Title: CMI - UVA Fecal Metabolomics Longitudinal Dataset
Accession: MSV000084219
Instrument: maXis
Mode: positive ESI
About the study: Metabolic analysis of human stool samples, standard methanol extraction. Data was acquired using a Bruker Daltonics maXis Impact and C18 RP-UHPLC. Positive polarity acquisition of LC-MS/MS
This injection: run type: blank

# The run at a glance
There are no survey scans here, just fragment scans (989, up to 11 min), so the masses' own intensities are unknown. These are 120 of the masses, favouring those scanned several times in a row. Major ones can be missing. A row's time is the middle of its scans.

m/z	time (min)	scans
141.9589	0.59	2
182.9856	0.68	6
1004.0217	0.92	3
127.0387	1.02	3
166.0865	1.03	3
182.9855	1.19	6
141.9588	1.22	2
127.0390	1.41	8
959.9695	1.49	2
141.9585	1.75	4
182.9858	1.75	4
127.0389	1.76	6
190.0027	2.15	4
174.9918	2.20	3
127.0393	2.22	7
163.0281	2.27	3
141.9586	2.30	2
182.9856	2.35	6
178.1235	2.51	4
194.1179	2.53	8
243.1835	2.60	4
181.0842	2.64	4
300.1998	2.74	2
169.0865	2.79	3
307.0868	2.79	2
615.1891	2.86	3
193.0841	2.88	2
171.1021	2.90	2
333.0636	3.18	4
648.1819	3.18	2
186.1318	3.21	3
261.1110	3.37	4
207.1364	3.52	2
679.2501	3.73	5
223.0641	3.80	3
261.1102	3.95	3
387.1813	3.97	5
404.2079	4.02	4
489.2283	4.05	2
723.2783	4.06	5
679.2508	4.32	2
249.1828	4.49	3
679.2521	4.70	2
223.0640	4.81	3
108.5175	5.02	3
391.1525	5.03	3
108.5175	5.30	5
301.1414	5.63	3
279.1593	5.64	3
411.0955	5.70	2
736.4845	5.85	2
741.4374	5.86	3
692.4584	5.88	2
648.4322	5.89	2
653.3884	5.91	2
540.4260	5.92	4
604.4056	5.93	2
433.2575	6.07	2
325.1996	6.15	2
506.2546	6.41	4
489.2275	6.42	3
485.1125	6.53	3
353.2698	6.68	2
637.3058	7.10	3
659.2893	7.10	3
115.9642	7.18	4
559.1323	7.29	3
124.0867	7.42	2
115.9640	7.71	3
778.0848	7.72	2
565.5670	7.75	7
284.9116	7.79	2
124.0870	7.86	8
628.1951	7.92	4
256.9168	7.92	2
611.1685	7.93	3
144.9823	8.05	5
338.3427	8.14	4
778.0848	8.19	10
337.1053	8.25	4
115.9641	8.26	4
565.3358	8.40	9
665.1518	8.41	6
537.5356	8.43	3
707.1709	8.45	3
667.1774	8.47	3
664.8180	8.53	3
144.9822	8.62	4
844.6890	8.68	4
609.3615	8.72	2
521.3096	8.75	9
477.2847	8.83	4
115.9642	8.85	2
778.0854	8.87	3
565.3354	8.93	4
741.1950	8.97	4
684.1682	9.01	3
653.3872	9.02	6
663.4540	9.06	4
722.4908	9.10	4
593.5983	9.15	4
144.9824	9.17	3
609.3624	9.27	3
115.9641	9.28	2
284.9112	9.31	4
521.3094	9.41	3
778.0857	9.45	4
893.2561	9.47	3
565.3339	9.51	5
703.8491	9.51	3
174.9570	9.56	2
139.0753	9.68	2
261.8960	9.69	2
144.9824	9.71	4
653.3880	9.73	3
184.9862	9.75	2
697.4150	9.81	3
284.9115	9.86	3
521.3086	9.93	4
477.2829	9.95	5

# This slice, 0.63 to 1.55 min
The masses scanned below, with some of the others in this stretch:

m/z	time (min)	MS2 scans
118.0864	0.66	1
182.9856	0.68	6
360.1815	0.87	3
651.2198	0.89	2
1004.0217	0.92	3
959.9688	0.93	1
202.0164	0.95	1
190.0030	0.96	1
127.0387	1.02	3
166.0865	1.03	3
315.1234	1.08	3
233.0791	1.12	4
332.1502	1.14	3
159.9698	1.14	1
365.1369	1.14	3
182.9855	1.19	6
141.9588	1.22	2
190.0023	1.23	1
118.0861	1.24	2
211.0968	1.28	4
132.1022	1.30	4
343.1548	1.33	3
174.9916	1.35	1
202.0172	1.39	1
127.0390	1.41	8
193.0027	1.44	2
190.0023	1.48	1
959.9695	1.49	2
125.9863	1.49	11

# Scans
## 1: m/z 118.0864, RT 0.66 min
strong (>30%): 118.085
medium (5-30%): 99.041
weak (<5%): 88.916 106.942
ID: Ion formula probably C5H12NO2+.

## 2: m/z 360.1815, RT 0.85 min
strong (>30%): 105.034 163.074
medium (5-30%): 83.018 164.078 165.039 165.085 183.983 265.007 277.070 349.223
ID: The ion is C20H26NO5+. Some main peaks are unassigned, so the spectrum may be mixed.

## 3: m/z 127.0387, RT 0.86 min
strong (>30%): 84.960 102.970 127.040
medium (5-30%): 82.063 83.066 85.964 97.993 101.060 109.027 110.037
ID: Ion formula probably C6H7O3+. A better scan would help confirm this. Some main peaks are unassigned, so the spectrum may be mixed.

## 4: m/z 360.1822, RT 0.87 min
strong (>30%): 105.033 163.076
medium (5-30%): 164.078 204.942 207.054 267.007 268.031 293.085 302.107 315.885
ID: The ion is C20H26NO5+. A better scan would help confirm this. Estimated probability 0.96.
Peak formulas, by exact mass:
m/z 105.033 C7H5O+
m/z 163.076 C10H11O2+

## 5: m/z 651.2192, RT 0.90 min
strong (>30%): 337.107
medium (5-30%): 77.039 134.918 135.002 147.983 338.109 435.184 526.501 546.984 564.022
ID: The ion is C36H36NaO10+. A better scan would help confirm this. Estimated probability 0.91.
Peak formulas, by exact mass:
m/z 77.039 C6H5+
m/z 337.107 C20H17O5+

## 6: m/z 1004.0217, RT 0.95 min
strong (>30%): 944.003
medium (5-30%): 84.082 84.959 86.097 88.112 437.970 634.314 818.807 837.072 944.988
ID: Mass differences fit C2H4O2 to 944.003. Low-mass fragments fit 88.112 C5H14N+, 86.097 C5H12N+, 84.082 C5H10N+.

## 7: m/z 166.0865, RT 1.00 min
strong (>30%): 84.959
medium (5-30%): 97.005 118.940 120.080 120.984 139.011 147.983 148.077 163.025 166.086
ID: Ion formula probably C9H12NO2+. Some main peaks are unassigned, so the spectrum may be mixed.

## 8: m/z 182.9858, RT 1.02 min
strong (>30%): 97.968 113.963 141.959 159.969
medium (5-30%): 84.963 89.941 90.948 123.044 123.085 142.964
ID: Reads as inorganic or metal-containing ion. Estimated probability 0.80.

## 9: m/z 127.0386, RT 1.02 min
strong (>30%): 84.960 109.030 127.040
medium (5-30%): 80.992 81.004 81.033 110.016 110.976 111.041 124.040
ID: The ion is C6H7O3+. A better scan would help confirm this. Some main peaks are unassigned, so the spectrum may be mixed.

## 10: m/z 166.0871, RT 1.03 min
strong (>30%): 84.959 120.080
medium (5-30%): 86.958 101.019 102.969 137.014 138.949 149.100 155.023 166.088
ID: Ion formula probably C9H12NO2+. Some main peaks are unassigned, so the spectrum may be mixed.

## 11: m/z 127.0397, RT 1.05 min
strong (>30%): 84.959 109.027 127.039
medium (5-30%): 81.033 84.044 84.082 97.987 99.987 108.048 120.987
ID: Mass differences fit CH2O2 to 81.033.

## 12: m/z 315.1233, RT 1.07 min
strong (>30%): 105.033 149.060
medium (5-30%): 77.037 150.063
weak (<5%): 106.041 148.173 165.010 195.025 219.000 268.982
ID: [M+H]+ of C18H18O5; best candidate, uncertain: Diethylene glycol dibenzoate, O=C(OCCOCCOC(=O)c1ccccc1)c1ccccc1. A better scan would help confirm this. Estimated probability 0.51.
Peak formulas, by exact mass:
m/z 105.033 C7H5O+
m/z 149.060 C9H9O2+
Chance of each structure for C18H18O5 [M+H]+:
Diethylene glycol dibenzoate, O=C(OCCOCCOC(=O)c1ccccc1)c1ccccc1 0.51
something else 0.49

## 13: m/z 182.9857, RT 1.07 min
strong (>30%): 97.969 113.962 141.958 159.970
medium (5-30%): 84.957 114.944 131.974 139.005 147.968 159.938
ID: Reads as inorganic or metal-containing ion. Estimated probability 0.80.

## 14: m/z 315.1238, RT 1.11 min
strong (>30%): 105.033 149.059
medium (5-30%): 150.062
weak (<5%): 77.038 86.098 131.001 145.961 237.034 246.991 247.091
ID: Ion formula probably C18H19O5+. Another ion of the same compound would help confirm this. Estimated probability 0.72.
Peak formulas, by exact mass:
m/z 105.033 C7H5O+
m/z 149.059 C9H9O2+

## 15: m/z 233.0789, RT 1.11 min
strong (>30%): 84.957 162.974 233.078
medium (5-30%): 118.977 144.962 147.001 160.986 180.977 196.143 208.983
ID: The ion is C11H14NaO4+. Another ion of the same compound would help confirm this. Some main peaks are unassigned, so the spectrum may be mixed.

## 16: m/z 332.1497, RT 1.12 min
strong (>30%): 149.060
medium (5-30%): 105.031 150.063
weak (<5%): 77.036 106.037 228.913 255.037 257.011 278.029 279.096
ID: Likely Diethylene glycol dibenzoate, O=C(OCCOCCOC(=O)c1ccccc1)c1ccccc1 (C18H18O5, [M+NH4]+). A better scan would help confirm this. Estimated probability 0.89.
Peak formulas, by exact mass:
m/z 149.060 C9H9O2+ (*CCOC(=O)c1ccccc1)
Chance of each structure for C18H18O5 [M+NH4]+:
Diethylene glycol dibenzoate, O=C(OCCOCCOC(=O)c1ccccc1)c1ccccc1 0.89
something else 0.11

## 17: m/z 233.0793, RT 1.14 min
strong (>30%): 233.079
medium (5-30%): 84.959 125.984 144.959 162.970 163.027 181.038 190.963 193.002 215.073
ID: Ion formula probably C11H14NaO4+. Another ion of the same compound would help confirm this. Some main peaks are unassigned, so the spectrum may be mixed.

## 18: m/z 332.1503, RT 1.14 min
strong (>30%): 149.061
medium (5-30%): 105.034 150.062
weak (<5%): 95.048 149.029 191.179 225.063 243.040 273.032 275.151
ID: Likely Diethylene glycol dibenzoate, O=C(OCCOCCOC(=O)c1ccccc1)c1ccccc1 (C18H18O5, [M+NH4]+). Estimated probability 0.89. Class: Benzene and substituted derivatives. A better scan would help confirm this.
Peak formulas, by exact mass:
m/z 105.034 C7H5O+ benzoyl
m/z 149.061 C9H9O2+ (*CCOC(=O)c1ccccc1)
Chance of each structure for C18H18O5 [M+NH4]+:
Diethylene glycol dibenzoate, O=C(OCCOCCOC(=O)c1ccccc1)c1ccccc1 0.89
something else 0.11

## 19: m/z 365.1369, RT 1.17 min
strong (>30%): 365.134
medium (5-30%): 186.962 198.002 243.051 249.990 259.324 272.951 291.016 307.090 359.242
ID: Ion formula probably C20H22NaO5+. A better scan would help confirm this.

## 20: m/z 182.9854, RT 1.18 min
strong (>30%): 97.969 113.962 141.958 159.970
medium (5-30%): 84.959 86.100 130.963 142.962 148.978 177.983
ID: Reads as inorganic or metal-containing ion. Estimated probability 0.80.

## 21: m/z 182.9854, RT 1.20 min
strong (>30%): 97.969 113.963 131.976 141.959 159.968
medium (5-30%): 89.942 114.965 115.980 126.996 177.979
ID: Reads as inorganic or metal-containing ion. Estimated probability 0.80.

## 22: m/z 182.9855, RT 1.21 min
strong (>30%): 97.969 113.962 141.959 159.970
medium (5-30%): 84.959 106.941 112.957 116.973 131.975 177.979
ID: Reads as inorganic or metal-containing ion. A better scan would help confirm this. Estimated probability 0.78.

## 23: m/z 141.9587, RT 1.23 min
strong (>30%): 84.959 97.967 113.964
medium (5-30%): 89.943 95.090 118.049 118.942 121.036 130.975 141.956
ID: Reads as inorganic or metal-containing ion. Estimated probability 0.80.

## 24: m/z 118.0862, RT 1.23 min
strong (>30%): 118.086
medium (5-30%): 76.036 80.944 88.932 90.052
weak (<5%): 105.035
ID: Ion formula probably C5H12NO2+.

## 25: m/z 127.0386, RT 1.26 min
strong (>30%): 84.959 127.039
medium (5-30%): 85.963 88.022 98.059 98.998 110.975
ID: Ion formula probably C6H7O3+. A better scan would help confirm this. Some main peaks are unassigned, so the spectrum may be mixed.

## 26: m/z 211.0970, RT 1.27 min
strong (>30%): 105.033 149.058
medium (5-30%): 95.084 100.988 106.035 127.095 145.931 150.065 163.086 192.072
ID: The ion is C11H15O4+. A better scan would help confirm this. Some main peaks are unassigned, so the spectrum may be mixed.

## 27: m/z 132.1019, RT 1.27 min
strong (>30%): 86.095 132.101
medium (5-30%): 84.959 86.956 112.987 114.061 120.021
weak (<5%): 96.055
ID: The ion is C6H14NO2+. A better scan would help confirm this.

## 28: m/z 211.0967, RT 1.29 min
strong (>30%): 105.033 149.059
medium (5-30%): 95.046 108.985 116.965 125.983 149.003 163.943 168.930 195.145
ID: The ion is C11H15O4+. A better scan would help confirm this.

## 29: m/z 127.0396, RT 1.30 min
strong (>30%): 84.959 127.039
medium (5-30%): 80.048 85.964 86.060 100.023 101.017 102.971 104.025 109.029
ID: Ion formula probably C6H7O3+. Some main peaks are unassigned, so the spectrum may be mixed.

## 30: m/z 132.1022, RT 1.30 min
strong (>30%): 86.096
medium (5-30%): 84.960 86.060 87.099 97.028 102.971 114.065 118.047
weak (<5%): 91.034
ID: [M+H]+ of C6H13NO2; a weak lead is Leucine, CC(C)CC(N)C(=O)O or something close to it. Estimated probability 0.59. Class: Carboxylic acids and derivatives.
Peak formulas, by exact mass:
m/z 86.060 C4H8NO+ (C2H6O lost)
m/z 86.096 C5H12N+ (CH2O2 lost)

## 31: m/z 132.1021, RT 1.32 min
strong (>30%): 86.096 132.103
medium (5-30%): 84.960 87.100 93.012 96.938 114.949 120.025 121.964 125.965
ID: C6H14NO2+; most likely C6H13NO2 as [M+H]+. No structure assigned. A better scan would help confirm this. Estimated probability 0.83.
Peak formulas, by exact mass:
m/z 86.096 C5H12N+ (CH2O2 lost)
m/z 132.103 precursor

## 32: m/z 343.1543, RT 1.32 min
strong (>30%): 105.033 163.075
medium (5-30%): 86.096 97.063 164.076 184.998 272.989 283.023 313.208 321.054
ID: [M+H]+ of C20H22O5; a weak lead is Di(propylene glycol) dibenzoate, CC(COCC(C)OC(=O)c1ccccc1)OC(=O)c1ccccc1 or something close to it. A better scan would help confirm this. Estimated probability 0.69.
Peak formulas, by exact mass:
m/z 105.033 C7H5O+
m/z 163.075 C10H11O2+
Chance of each structure for C20H22O5 [M+H]+:
Di(propylene glycol) dibenzoate, CC(COCC(C)OC(=O)c1ccccc1)OC(=O)c1ccccc1 0.39
2-(2-benzoyloxypropoxy)propyl benzoate, CC(COC(=O)c1ccccc1)OCC(C)OC(=O)c1ccccc1 0.19
3-(3-benzoyloxypropoxy)propyl benzoate, O=C(OCCCOCCCOC(=O)c1ccccc1)c1ccccc1 0.07
something else 0.35

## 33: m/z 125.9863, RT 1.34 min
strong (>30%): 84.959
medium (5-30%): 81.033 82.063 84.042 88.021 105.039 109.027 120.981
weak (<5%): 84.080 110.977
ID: Likely calcium adduct ion: CaC3H4NO2+. Estimated probability 0.65.

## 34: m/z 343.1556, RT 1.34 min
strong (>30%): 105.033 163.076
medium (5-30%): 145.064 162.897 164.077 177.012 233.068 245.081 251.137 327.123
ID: [M+H]+ of C20H22O5; a weak lead is Di(propylene glycol) dibenzoate, CC(COCC(C)OC(=O)c1ccccc1)OC(=O)c1ccccc1 or something close to it. Estimated probability 0.67.
Peak formulas, by exact mass:
m/z 105.033 C7H5O+
m/z 145.064 C10H9O+
m/z 163.076 C10H11O2+
m/z 245.081 C14H13O4+ (C6H10O lost)
m/z 327.123 C19H19O5+ (CH4 lost)
Chance of each structure for C20H22O5 [M+H]+:
Di(propylene glycol) dibenzoate, CC(COCC(C)OC(=O)c1ccccc1)OC(=O)c1ccccc1 0.43
2-(2-benzoyloxypropoxy)propyl benzoate, CC(COC(=O)c1ccccc1)OCC(C)OC(=O)c1ccccc1 0.22
3-(3-benzoyloxypropoxy)propyl benzoate, O=C(OCCCOCCCOC(=O)c1ccccc1)c1ccccc1 0.11
something else 0.24

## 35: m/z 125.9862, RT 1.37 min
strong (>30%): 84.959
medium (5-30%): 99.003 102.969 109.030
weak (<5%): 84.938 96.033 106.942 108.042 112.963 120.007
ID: Likely calcium adduct ion: CaC3H4NO2+. Estimated probability 0.65.

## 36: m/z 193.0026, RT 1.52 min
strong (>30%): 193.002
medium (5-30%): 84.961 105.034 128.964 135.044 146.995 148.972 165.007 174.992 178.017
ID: Mass differences fit H2O to 174.992, CO to 165.007.

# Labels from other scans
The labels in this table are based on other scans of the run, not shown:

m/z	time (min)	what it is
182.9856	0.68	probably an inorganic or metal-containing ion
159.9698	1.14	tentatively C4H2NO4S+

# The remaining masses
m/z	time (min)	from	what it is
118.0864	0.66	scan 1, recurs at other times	tentatively C5H12NO2+ (perhaps background, or a peak's tail)
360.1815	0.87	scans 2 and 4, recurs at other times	probably C20H26NO5+ (the spectrum may be mixed) (perhaps background, or a peak's tail)
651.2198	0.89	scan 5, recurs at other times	probably C36H36NaO10+ (perhaps background, or a peak's tail)
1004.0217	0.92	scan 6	unknown
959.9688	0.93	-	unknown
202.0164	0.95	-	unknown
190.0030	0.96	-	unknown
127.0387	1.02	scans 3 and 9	tentatively C6H7O3+ (the spectrum may be mixed)
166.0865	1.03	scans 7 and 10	tentatively C9H12NO2+ (the spectrum may be mixed)
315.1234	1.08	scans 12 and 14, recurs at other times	tentatively Diethylene glycol dibenzoate, C18H18O5 [M+H]+, usually a lab contaminant (perhaps background, or a peak's tail)
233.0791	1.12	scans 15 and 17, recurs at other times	probably C11H14NaO4+ (the spectrum may be mixed) (perhaps background, or a peak's tail)
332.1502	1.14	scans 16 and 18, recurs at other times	likely Diethylene glycol dibenzoate, C18H18O5 [M+NH4]+, usually a lab contaminant (perhaps background, or a peak's tail)
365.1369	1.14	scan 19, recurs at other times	tentatively C20H22NaO5+ (perhaps background, or a peak's tail)
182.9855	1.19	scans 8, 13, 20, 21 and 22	probably an inorganic or metal-containing ion
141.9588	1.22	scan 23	probably an inorganic or metal-containing ion
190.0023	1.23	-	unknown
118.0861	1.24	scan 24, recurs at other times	tentatively C5H12NO2+ (perhaps background, or a peak's tail)
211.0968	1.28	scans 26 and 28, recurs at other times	probably C11H15O4+ (the spectrum may be mixed) (perhaps background, or a peak's tail)
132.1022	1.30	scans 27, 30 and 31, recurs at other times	tentatively Leucine or an isomer, C6H13NO2 [M+H]+ (perhaps background, or a peak's tail)
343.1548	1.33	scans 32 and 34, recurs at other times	tentatively Di(propylene glycol) dibenzoate or an isomer, C20H22O5 [M+H]+, usually a lab contaminant (perhaps background, or a peak's tail)
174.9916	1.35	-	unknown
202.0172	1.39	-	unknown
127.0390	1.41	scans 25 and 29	tentatively C6H7O3+ (the spectrum may be mixed)
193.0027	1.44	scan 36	unknown
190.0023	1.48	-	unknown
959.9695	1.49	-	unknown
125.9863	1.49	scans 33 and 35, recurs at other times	probably a calcium adduct ion (perhaps background, or a peak's tail)